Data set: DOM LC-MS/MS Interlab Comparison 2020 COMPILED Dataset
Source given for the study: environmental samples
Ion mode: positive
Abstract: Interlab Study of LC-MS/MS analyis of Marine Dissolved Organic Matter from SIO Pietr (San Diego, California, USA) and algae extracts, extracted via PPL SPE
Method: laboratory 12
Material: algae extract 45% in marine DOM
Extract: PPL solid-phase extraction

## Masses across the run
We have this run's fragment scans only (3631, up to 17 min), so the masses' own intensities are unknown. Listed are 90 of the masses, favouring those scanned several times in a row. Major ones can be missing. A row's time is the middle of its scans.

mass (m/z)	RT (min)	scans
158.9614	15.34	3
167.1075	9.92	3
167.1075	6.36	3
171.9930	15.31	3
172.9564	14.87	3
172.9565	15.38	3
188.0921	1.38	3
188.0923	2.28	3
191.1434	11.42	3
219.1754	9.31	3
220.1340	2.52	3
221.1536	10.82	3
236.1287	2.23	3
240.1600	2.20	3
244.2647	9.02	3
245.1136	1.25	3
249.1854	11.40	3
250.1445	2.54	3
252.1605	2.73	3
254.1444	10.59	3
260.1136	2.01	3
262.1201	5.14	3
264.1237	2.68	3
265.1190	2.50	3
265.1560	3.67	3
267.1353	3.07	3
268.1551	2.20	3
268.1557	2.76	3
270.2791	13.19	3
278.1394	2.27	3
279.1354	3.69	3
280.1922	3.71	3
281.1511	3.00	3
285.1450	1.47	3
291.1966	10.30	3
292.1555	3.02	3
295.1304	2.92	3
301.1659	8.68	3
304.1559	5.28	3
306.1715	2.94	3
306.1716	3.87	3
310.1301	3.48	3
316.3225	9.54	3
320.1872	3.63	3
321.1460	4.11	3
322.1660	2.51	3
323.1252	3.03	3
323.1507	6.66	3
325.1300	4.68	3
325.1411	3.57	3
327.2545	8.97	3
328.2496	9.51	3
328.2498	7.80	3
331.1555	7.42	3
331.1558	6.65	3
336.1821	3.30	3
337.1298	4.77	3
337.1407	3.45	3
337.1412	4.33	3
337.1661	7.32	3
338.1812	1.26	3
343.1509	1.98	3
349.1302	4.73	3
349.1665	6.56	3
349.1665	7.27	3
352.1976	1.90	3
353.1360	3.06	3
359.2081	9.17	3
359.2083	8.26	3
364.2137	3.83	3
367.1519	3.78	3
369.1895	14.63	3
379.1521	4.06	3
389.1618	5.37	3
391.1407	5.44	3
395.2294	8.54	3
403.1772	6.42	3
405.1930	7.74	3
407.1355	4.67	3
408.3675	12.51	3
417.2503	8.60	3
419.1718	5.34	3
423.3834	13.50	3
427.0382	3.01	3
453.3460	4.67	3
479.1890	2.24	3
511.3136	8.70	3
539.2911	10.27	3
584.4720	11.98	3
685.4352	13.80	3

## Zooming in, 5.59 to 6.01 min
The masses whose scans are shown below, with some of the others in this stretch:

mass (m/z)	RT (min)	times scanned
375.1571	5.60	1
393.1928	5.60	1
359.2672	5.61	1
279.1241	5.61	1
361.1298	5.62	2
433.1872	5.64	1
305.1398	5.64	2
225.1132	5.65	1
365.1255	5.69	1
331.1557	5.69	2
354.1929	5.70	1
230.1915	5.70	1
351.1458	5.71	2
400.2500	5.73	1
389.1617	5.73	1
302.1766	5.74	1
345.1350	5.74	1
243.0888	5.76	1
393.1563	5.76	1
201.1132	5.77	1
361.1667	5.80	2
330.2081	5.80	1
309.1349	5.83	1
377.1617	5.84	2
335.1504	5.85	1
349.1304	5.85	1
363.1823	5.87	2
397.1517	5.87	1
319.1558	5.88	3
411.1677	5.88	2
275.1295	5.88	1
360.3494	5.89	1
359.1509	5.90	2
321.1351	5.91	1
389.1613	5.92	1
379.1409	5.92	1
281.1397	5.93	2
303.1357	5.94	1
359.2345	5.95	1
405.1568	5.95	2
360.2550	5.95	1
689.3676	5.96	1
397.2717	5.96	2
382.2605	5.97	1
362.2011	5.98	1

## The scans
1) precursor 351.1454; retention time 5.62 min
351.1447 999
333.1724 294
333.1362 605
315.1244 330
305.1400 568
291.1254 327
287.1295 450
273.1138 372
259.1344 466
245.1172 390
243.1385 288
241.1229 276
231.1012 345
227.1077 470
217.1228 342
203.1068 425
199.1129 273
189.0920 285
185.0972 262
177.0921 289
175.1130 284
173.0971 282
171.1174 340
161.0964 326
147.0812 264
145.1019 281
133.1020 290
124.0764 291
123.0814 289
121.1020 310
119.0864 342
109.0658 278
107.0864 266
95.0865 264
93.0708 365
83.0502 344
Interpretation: C18H23O7+; most likely C18H22O7 as [M+H]+. No structure assigned.
Assigned peaks:
351.1447 precursor
333.1362 C18H21O6+ loss of H2O
315.1244 C18H19O5+ loss of 2 H2O
305.1400 C17H21O5+ loss of CH2O2
291.1254 C16H19O5+ loss of C2H4O2
287.1295 C17H19O4+ loss of CH2O2 + H2O
273.1138 C16H17O4+ loss of C2H6O3
259.1344 C16H19O3+ loss of C2H4O4
245.1172 C15H17O3+
243.1385 C16H19O2+
241.1229 C16H17O2+
227.1077 C15H15O2+
217.1228 C14H17O2+
203.1068 C13H15O2+
199.1129 C14H15O+
189.0920 C12H13O2+
185.0972 C13H13O+
177.0921 C11H13O2+
175.1130 C12H15O+
173.0971 C12H13O+
171.1174 C13H15+
161.0964 C11H13O+
147.0812 C10H11O+
145.1019 C11H13+
119.0864 C9H11+
109.0658 C7H9O+
107.0864 C8H11+
95.0865 C7H11+
93.0708 C7H9+
83.0502 C5H7O+

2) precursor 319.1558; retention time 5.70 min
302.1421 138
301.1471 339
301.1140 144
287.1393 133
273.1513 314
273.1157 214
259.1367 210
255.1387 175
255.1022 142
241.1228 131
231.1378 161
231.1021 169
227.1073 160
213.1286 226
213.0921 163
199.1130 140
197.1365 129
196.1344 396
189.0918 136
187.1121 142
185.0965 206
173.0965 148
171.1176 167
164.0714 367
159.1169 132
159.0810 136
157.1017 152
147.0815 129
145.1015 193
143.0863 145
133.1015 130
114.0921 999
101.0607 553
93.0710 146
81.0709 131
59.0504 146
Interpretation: C18H23O5+; most likely C18H22O5 as [M+H]+. No structure assigned.
Assigned peaks:
301.1471 C18H21O4+ loss of H2O
273.1513 C17H21O3+ loss of CH2O2
255.1387 C17H19O2+ loss of CH2O2 + H2O
255.1022 C16H15O3+
241.1228 C16H17O2+ loss of C2H6O3
231.1021 C14H15O3+ loss of C4H8O2
227.1073 C15H15O2+ loss of C3H8O3
213.1286 C15H17O+
213.0921 C14H13O2+
199.1130 C14H15O+
189.0918 C12H13O2+
187.1121 C13H15O+
185.0965 C13H13O+
173.0965 C12H13O+
171.1176 C13H15+
159.1169 C12H15+
159.0810 C11H11O+
157.1017 C12H13+
147.0815 C10H11O+
145.1015 C11H13+
143.0863 C11H11+
101.0607 C5H9O2+
93.0710 C7H9+
81.0709 C6H9+
59.0504 C3H7O+

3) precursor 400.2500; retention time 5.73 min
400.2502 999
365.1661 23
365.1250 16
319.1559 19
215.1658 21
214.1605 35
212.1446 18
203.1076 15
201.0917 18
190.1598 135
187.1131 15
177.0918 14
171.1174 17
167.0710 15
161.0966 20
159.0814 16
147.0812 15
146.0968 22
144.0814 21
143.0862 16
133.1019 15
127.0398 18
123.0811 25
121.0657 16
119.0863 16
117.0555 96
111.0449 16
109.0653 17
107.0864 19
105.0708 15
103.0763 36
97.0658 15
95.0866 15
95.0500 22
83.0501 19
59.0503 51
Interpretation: Ion formula probably C24H34NO4+. A better scan would help confirm this.
Assigned peaks:
400.2502 precursor
215.1658 C12H23O3+
214.1605 C15H20N+
212.1446 C15H18N+
203.1076 C13H15O2+
201.0917 C13H13O2+
190.1598 C13H20N+
187.1131 C13H15O+
177.0918 C11H13O2+
171.1174 C13H15+
167.0710 C9H11O3+
161.0966 C11H13O+
159.0814 C11H11O+
147.0812 C10H11O+
146.0968 C10H12N+
144.0814 C10H10N+
143.0862 C11H11+
127.0398 C6H7O3+
121.0657 C8H9O+
119.0863 C9H11+
117.0555 C5H9O3+
111.0449 C6H7O2+
109.0653 C7H9O+
107.0864 C8H11+
105.0708 C8H9+
103.0763 C5H11O2+
97.0658 C6H9O+
95.0866 C7H11+
95.0500 C6H7O+
83.0501 C5H7O+
59.0503 C3H7O+

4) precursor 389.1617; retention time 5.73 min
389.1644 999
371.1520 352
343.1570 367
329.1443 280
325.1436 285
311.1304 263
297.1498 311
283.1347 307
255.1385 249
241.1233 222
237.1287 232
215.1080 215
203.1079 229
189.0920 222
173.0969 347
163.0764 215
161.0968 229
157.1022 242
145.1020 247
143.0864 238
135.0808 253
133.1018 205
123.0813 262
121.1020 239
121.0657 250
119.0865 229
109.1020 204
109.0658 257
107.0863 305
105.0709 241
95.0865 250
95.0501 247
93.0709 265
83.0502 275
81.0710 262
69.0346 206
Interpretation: C21H25O7+; most likely C21H24O7 as [M+H]+. No structure assigned.
Assigned peaks:
389.1644 precursor
371.1520 C21H23O6+ loss of H2O
343.1570 C20H23O5+ loss of CH2O2
325.1436 C20H21O4+ loss of CH2O2 + H2O
311.1304 C19H19O4+ loss of C2H6O3
297.1498 C19H21O3+ loss of C2H4O4
283.1347 C18H19O3+
255.1385 C17H19O2+
241.1233 C16H17O2+
237.1287 C17H17O+
215.1080 C14H15O2+
203.1079 C13H15O2+
189.0920 C12H13O2+
173.0969 C12H13O+
163.0764 C10H11O2+
161.0968 C11H13O+
157.1022 C12H13+
145.1020 C11H13+
143.0864 C11H11+
121.0657 C8H9O+
119.0865 C9H11+
109.1020 C8H13+
109.0658 C7H9O+
107.0863 C8H11+
105.0709 C8H9+
95.0865 C7H11+
95.0501 C6H7O+
93.0709 C7H9+
83.0502 C5H7O+
81.0710 C6H9+
69.0346 C4H5O+

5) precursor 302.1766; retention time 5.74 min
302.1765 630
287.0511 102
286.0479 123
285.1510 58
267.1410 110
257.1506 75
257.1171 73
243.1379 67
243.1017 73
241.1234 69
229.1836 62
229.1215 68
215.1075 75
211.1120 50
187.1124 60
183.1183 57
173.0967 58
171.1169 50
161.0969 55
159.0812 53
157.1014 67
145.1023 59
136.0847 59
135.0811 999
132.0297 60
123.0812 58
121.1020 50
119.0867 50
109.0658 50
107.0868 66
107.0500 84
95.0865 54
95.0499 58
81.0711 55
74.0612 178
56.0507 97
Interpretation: Ion formula C18H24NO3+; adduct and structure open.
Assigned peaks:
302.1765 precursor
285.1510 C18H21O3+ loss of NH3
267.1410 C18H19O2+ loss of H2O + NH3
243.1379 C16H19O2+ loss of C2H5NO
243.1017 C15H15O3+ loss of C3H9N
241.1234 C16H17O2+ loss of C2H7NO
215.1075 C14H15O2+ loss of C4H9NO
211.1120 C15H15O+ loss of C3H9NO2
187.1124 C13H15O+
183.1183 C14H15+
173.0967 C12H13O+
171.1169 C13H15+
161.0969 C11H13O+
159.0812 C11H11O+
157.1014 C12H13+
145.1023 C11H13+
119.0867 C9H11+
109.0658 C7H9O+
107.0868 C8H11+
107.0500 C7H7O+
95.0865 C7H11+
95.0499 C6H7O+
81.0711 C6H9+
74.0612 C3H8NO+
56.0507 C3H6N+

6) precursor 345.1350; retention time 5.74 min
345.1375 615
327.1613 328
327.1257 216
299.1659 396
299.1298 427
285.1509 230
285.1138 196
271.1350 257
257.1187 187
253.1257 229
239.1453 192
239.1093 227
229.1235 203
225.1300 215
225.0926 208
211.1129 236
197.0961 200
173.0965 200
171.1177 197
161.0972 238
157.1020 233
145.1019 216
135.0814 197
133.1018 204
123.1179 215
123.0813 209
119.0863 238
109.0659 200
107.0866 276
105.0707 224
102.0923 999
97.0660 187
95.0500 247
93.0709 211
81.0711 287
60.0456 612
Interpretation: Ion formula probably C19H21O6+.
Assigned peaks:
345.1375 precursor
327.1257 C19H19O5+ loss of H2O
299.1298 C18H19O4+ loss of CH2O2
285.1138 C17H17O4+ loss of C2H4O2
271.1350 C17H19O3+ loss of C2H2O3
257.1187 C16H17O3+ loss of C3H4O3
239.1453 C17H19O+
239.1093 C16H15O2+
229.1235 C15H17O2+
225.1300 C16H17O+
225.0926 C15H13O2+
211.1129 C15H15O+
197.0961 C14H13O+
173.0965 C12H13O+
171.1177 C13H15+
161.0972 C11H13O+
157.1020 C12H13+
145.1019 C11H13+
123.1179 C9H15+
119.0863 C9H11+
109.0659 C7H9O+
107.0866 C8H11+
105.0707 C8H9+
97.0660 C6H9O+
95.0500 C6H7O+
93.0709 C7H9+
81.0711 C6H9+

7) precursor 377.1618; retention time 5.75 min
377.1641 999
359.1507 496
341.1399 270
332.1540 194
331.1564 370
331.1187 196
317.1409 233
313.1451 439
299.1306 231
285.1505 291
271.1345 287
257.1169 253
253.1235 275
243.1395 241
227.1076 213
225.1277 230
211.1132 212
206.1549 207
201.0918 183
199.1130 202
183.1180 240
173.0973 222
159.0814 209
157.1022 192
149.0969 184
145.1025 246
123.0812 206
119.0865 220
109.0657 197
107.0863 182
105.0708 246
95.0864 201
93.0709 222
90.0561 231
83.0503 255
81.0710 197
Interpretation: C20H25O7+; most likely C20H24O7 as [M+H]+. No structure assigned.
Assigned peaks:
377.1641 precursor
359.1507 C20H23O6+ loss of H2O
341.1399 C20H21O5+ loss of 2 H2O
331.1564 C19H23O5+ loss of CH2O2
331.1187 C18H19O6+ loss of C2H6O
317.1409 C18H21O5+ loss of C2H4O2
313.1451 C19H21O4+ loss of CH2O2 + H2O
299.1306 C18H19O4+ loss of C2H6O3
285.1505 C18H21O3+ loss of C2H4O4
271.1345 C17H19O3+
253.1235 C17H17O2+
243.1395 C16H19O2+
227.1076 C15H15O2+
225.1277 C16H17O+
211.1132 C15H15O+
201.0918 C13H13O2+
199.1130 C14H15O+
183.1180 C14H15+
173.0973 C12H13O+
159.0814 C11H11O+
157.1022 C12H13+
149.0969 C10H13O+
145.1025 C11H13+
119.0865 C9H11+
109.0657 C7H9O+
107.0863 C8H11+
105.0708 C8H9+
95.0864 C7H11+
93.0709 C7H9+
83.0503 C5H7O+
81.0710 C6H9+

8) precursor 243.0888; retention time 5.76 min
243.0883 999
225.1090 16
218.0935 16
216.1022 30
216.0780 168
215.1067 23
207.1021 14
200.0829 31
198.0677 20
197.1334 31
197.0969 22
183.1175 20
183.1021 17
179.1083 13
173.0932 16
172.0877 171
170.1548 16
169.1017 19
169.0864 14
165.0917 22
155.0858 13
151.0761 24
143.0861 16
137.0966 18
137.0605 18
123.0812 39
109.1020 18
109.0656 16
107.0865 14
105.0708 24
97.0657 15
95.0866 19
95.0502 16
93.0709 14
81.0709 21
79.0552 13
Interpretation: [M+H]+ of C12H10N4O2; probably lumichrome, Cc1cc2nc3[nH]c(=O)[nH]c(=O)c3nc2cc1C or a near isomer. Class: Pteridines and derivatives.
Chance of each structure for C12H10N4O2 [M+H]+:
28% lumichrome, Cc1cc2nc3[nH]c(=O)[nH]c(=O)c3nc2cc1C
7% 8,9-dimethyl-1H-pyrimido[5,4-c]cinnoline-2,4-dione, Cc1cc2nnc3c(=O)[nH]c(=O)[nH]c3c2cc1C
65% something else
Assigned peaks:
243.0883 precursor
216.0780 C11H10N3O2+ loss of HCN
200.0829 C11H10N3O+ loss of HNCO
198.0677 C11H8N3O+ loss of CH3NO
172.0877 C10H10N3+ loss of C2HNO2
137.0605 C8H9O2+
105.0708 C8H9+
95.0502 C6H7O+
79.0552 C6H7+

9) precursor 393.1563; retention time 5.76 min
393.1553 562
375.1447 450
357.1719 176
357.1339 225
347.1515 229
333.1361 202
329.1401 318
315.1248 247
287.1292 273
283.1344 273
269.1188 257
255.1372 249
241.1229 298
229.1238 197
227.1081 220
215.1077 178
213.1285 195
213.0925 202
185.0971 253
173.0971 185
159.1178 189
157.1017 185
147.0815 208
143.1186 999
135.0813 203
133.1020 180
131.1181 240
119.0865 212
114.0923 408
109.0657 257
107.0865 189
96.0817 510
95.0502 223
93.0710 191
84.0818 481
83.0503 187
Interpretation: Losses from the precursor: H2O to 375.1447, CH2O2 to 347.1515, CH2O2 + H2O to 329.1401, C6H12O6 to 213.0925. By mass alone: 159.1178 C12H15+, 157.1017 C12H13+, 119.0865 C9H11+, 114.0923 C6H12NO+, 109.0657 C7H9O+, 107.0865 C8H11+, 96.0817 C6H10N+, 95.0502 C6H7O+, 93.0710 C7H9+, 84.0818 C5H10N+, 83.0503 C5H7O+. Possible markers: 84.0818 (lysine or pipecolate immonium). No formula scored well. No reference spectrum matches.

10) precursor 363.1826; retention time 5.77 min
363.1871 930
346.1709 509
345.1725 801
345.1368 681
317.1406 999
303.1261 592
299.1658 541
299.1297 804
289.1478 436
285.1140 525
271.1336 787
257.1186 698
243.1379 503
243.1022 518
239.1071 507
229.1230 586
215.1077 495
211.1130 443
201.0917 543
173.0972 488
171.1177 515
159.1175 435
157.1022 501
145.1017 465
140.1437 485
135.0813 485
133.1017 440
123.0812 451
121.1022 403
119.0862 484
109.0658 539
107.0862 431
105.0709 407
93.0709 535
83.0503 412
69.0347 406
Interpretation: C20H27O6+; most likely C20H26O6 as [M+H]+. No structure assigned.
Assigned peaks:
345.1725 C20H25O5+ loss of H2O
317.1406 C18H21O5+ loss of C2H6O
303.1261 C17H19O5+ loss of C3H8O
299.1658 C19H23O3+ loss of CH2O2 + H2O
299.1297 C18H19O4+
285.1140 C17H17O4+
271.1336 C17H19O3+ loss of C3H8O3
257.1186 C16H17O3+
243.1022 C15H15O3+
229.1230 C15H17O2+
215.1077 C14H15O2+
211.1130 C15H15O+
201.0917 C13H13O2+
173.0972 C12H13O+
171.1177 C13H15+
159.1175 C12H15+
157.1022 C12H13+
145.1017 C11H13+
119.0862 C9H11+
109.0658 C7H9O+
107.0862 C8H11+
105.0709 C8H9+
93.0709 C7H9+
83.0503 C5H7O+
69.0347 C4H5O+

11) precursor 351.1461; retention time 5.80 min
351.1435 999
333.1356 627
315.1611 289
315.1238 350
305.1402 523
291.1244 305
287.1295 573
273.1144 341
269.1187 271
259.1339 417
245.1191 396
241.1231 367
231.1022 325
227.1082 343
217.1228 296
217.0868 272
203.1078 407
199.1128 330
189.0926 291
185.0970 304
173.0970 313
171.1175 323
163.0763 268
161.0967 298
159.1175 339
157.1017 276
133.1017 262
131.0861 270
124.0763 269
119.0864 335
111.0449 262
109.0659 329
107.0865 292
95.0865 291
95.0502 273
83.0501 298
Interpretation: C18H23O7+; most likely C18H22O7 as [M+H]+. No structure assigned.
Assigned peaks:
351.1435 precursor
333.1356 C18H21O6+ loss of H2O
315.1238 C18H19O5+ loss of 2 H2O
305.1402 C17H21O5+ loss of CH2O2
291.1244 C16H19O5+ loss of C2H4O2
287.1295 C17H19O4+ loss of CH2O2 + H2O
273.1144 C16H17O4+ loss of C2H6O3
269.1187 C17H17O3+
259.1339 C16H19O3+ loss of C2H4O4
245.1191 C15H17O3+
241.1231 C16H17O2+
231.1022 C14H15O3+
227.1082 C15H15O2+
217.1228 C14H17O2+
217.0868 C13H13O3+
203.1078 C13H15O2+
199.1128 C14H15O+
189.0926 C12H13O2+
185.0970 C13H13O+
173.0970 C12H13O+
171.1175 C13H15+
163.0763 C10H11O2+
161.0967 C11H13O+
159.1175 C12H15+
157.1017 C12H13+
131.0861 C10H11+
119.0864 C9H11+
111.0449 C6H7O2+
109.0659 C7H9O+
107.0865 C8H11+
95.0865 C7H11+
95.0502 C6H7O+
83.0501 C5H7O+

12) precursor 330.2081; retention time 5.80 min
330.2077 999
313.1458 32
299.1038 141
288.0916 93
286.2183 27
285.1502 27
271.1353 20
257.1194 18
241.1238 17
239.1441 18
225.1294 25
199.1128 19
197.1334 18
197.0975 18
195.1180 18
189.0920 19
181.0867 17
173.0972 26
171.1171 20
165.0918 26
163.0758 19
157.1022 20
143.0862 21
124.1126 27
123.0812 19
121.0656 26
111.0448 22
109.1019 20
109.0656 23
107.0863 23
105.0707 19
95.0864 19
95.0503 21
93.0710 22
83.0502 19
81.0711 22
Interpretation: Ion formula probably C20H28NO3+.
Assigned peaks:
330.2077 precursor
286.2183 C19H28NO+ loss of CO2
285.1502 C18H21O3+ loss of C2H7N
271.1353 C17H19O3+ loss of C3H9N
257.1194 C16H17O3+ loss of C4H11N
241.1238 C16H17O2+ loss of C4H11NO
239.1441 C17H19O+ loss of C3H9NO2
225.1294 C16H17O+
199.1128 C14H15O+
197.1334 C15H17+
197.0975 C14H13O+
195.1180 C15H15+
189.0920 C12H13O2+
181.0867 C10H13O3+
173.0972 C12H13O+
171.1171 C13H15+
165.0918 C10H13O2+
163.0758 C10H11O2+
157.1022 C12H13+
143.0862 C11H11+
121.0656 C8H9O+
111.0448 C6H7O2+
109.1019 C8H13+
109.0656 C7H9O+
107.0863 C8H11+
105.0707 C8H9+
95.0864 C7H11+
95.0503 C6H7O+
93.0710 C7H9+
83.0502 C5H7O+
81.0711 C6H9+

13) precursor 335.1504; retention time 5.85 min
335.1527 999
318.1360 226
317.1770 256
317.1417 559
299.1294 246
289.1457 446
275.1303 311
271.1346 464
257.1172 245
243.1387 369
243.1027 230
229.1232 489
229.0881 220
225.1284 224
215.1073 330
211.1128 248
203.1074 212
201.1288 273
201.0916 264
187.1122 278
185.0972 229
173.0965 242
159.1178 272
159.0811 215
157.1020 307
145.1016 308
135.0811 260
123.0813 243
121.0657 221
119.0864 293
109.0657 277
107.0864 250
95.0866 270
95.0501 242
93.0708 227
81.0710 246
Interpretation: C18H23O6+; most likely C18H22O6 as [M+H]+. No structure assigned.
Assigned peaks:
335.1527 precursor
317.1417 C18H21O5+ loss of H2O
299.1294 C18H19O4+ loss of 2 H2O
289.1457 C17H21O4+ loss of CH2O2
275.1303 C16H19O4+ loss of C2H4O2
271.1346 C17H19O3+ loss of CH2O2 + H2O
257.1172 C16H17O3+ loss of C2H6O3
243.1387 C16H19O2+ loss of C2H4O4
243.1027 C15H15O3+ loss of C3H8O3
229.1232 C15H17O2+
229.0881 C14H13O3+
225.1284 C16H17O+
215.1073 C14H15O2+
211.1128 C15H15O+
203.1074 C13H15O2+
201.1288 C14H17O+
201.0916 C13H13O2+
187.1122 C13H15O+
185.0972 C13H13O+
173.0965 C12H13O+
159.1178 C12H15+
159.0811 C11H11O+
157.1020 C12H13+
145.1016 C11H13+
121.0657 C8H9O+
119.0864 C9H11+
109.0657 C7H9O+
107.0864 C8H11+
95.0866 C7H11+
95.0501 C6H7O+
93.0708 C7H9+
81.0710 C6H9+

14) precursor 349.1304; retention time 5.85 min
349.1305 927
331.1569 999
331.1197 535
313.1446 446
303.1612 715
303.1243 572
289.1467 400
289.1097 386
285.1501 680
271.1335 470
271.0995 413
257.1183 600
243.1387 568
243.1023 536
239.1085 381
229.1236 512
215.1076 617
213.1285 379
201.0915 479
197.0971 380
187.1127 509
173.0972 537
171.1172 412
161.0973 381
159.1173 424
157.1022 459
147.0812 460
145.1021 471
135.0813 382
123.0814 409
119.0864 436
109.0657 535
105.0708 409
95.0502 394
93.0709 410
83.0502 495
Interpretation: Ion formula probably C18H21O7+.
Assigned peaks:
349.1305 precursor
331.1197 C18H19O6+ loss of H2O
303.1243 C17H19O5+ loss of CH2O2
289.1097 C16H17O5+ loss of C2H4O2
271.1335 C17H19O3+ loss of CH2O4
271.0995 C16H15O4+ loss of C2H6O3
257.1183 C16H17O3+ loss of C2H4O4
243.1387 C16H19O2+
243.1023 C15H15O3+
239.1085 C16H15O2+
229.1236 C15H17O2+
215.1076 C14H15O2+
213.1285 C15H17O+
201.0915 C13H13O2+
197.0971 C14H13O+
187.1127 C13H15O+
173.0972 C12H13O+
171.1172 C13H15+
161.0973 C11H13O+
159.1173 C12H15+
157.1022 C12H13+
147.0812 C10H11O+
145.1021 C11H13+
119.0864 C9H11+
109.0657 C7H9O+
105.0708 C8H9+
95.0502 C6H7O+
93.0709 C7H9+
83.0502 C5H7O+

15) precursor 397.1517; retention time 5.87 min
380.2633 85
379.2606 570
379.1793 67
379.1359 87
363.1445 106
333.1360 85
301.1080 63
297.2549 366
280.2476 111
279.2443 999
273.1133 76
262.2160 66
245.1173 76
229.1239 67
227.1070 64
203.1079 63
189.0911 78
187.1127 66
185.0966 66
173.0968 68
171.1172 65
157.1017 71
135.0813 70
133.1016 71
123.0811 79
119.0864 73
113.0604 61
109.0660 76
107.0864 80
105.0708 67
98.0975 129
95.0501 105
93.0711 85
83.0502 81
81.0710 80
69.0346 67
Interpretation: C19H25O9+; most likely C19H24O9 as [M+H]+. No structure assigned.

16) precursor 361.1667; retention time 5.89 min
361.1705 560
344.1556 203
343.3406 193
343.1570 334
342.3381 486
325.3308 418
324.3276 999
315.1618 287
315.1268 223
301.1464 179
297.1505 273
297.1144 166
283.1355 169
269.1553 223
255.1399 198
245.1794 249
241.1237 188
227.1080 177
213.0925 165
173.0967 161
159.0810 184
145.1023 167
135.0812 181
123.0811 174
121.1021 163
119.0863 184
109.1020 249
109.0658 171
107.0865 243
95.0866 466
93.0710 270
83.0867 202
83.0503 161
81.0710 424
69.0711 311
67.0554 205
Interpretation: C20H25O6+; most likely C20H24O6 as [M+H]+. No structure assigned.
Chance of each structure for C20H24O6 [M+H]+:
6% Triptolide, CC(C)C12OC1C1OC13C1(C)CCC4=C(COC4=O)C1CC1OC13C2O
5% CC(C)C12OC1C13OC1CC1C4=C(CCC1(C)C31OC1C2O)C(=O)OC4
89% something else
Assigned peaks:
361.1705 precursor
343.1570 C20H23O5+ loss of H2O
315.1618 C19H23O4+ loss of CH2O2
301.1464 C18H21O4+ loss of C2H4O2
297.1505 C19H21O3+ loss of CH2O2 + H2O
297.1144 C18H17O4+
283.1355 C18H19O3+ loss of C2H6O3
269.1553 C18H21O2+ loss of C2H4O4
255.1399 C17H19O2+
241.1237 C16H17O2+
227.1080 C15H15O2+
213.0925 C14H13O2+
173.0967 C12H13O+
159.0810 C11H11O+
145.1023 C11H13+
119.0863 C9H11+
109.1020 C8H13+
109.0658 C7H9O+
107.0865 C8H11+
95.0866 C7H11+
93.0710 C7H9+
83.0867 C6H11+
83.0503 C5H7O+
81.0710 C6H9+
69.0711 C5H9+
67.0554 C5H7+

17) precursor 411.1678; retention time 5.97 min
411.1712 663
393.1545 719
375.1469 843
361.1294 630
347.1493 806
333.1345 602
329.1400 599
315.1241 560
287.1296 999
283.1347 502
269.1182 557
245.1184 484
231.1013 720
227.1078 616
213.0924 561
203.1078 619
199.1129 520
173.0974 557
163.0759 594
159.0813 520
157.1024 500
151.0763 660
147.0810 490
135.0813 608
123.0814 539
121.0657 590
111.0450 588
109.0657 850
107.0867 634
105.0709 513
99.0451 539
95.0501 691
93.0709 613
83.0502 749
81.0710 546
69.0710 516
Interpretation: Ion formula probably C20H27O9+.
Chance of each structure for C20H26O9 [M+H]+:
18% 13,21-dihydroeurycomanone, CC1=CC(=O)C(O)C2(C)C1CC1OC(=O)C(O)C3(O)C(C)C(O)C4(O)OCC13C42
82% something else
Assigned peaks:
411.1712 precursor
393.1545 C20H25O8+ loss of H2O
375.1469 C20H23O7+ loss of 2 H2O
361.1294 C19H21O7+
347.1493 C19H23O6+ loss of CH2O2 + H2O
333.1345 C18H21O6+ loss of C2H6O3
329.1400 C19H21O5+
315.1241 C18H19O5+
287.1296 C17H19O4+
283.1347 C18H19O3+
269.1182 C17H17O3+
245.1184 C15H17O3+
227.1078 C15H15O2+
213.0924 C14H13O2+
203.1078 C13H15O2+
199.1129 C14H15O+
173.0974 C12H13O+
163.0759 C10H11O2+
159.0813 C11H11O+
157.1024 C12H13+
151.0763 C9H11O2+
147.0810 C10H11O+
121.0657 C8H9O+
111.0450 C6H7O2+
109.0657 C7H9O+
107.0867 C8H11+
105.0709 C8H9+
99.0451 C5H7O2+
95.0501 C6H7O+
93.0709 C7H9+
83.0502 C5H7O+
81.0710 C6H9+
69.0710 C5H9+

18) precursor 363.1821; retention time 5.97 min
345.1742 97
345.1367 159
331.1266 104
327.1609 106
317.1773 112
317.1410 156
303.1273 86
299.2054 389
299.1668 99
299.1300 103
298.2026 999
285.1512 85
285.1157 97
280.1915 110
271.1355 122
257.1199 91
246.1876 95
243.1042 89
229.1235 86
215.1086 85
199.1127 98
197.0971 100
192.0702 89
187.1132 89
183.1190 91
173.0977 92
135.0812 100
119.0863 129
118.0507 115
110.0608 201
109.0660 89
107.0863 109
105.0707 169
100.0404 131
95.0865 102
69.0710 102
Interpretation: C20H27O6+; most likely C20H26O6 as [M+H]+. No structure assigned. Some main peaks are unassigned, so the spectrum may be mixed.

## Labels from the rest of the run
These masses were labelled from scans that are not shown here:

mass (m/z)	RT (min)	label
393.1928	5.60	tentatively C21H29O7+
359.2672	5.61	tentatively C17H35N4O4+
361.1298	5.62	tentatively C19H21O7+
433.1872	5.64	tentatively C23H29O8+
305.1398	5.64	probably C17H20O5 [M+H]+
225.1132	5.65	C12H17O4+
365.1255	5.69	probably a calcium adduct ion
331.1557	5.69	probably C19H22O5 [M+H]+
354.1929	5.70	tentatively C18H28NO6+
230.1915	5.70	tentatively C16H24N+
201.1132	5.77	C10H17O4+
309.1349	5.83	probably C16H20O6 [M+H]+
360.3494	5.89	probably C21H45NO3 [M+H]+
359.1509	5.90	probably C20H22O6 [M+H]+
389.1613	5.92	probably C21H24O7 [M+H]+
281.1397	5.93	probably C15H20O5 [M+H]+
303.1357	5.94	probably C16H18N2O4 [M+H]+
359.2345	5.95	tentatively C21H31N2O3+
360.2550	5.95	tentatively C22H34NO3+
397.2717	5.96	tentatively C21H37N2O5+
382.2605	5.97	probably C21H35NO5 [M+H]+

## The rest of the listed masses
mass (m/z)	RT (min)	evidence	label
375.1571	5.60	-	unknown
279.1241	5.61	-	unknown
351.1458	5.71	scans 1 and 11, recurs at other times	probably C18H22O7 [M+H]+ (perhaps background, or a peak's tail)
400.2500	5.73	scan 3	tentatively C24H34NO4+
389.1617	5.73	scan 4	probably C21H24O7 [M+H]+
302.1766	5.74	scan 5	C18H24NO3+
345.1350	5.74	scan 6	tentatively C19H21O6+
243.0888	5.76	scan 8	likely lumichrome or an isomer, C12H10N4O2 [M+H]+
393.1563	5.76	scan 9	unknown
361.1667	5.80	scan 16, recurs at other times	probably C20H24O6 [M+H]+ (perhaps background, or a peak's tail)
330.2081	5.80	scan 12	tentatively C20H28NO3+
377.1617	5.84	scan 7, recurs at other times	probably C20H24O7 [M+H]+ (perhaps background, or a peak's tail)
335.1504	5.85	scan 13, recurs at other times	probably C18H22O6 [M+H]+ (perhaps background, or a peak's tail)
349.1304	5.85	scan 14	tentatively C18H21O7+
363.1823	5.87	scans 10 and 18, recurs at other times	probably C20H26O6 [M+H]+ (perhaps background, or a peak's tail)
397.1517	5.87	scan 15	probably C19H24O9 [M+H]+
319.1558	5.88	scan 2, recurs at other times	probably C18H22O5 [M+H]+ (perhaps background, or a peak's tail)
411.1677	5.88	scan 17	tentatively C20H27O9+
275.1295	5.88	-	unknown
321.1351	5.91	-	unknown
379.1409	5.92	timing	probably [M+H-H2O]+ of the molecule that gives 397.1517 (C19H24O9)
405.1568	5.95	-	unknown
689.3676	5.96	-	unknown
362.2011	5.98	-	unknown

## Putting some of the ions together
- At 5.87 min, 2 masses probably come from one molecule, C19H24O9: 397.1517 [M+H]+ and 379.1409 [M+H-H2O]+.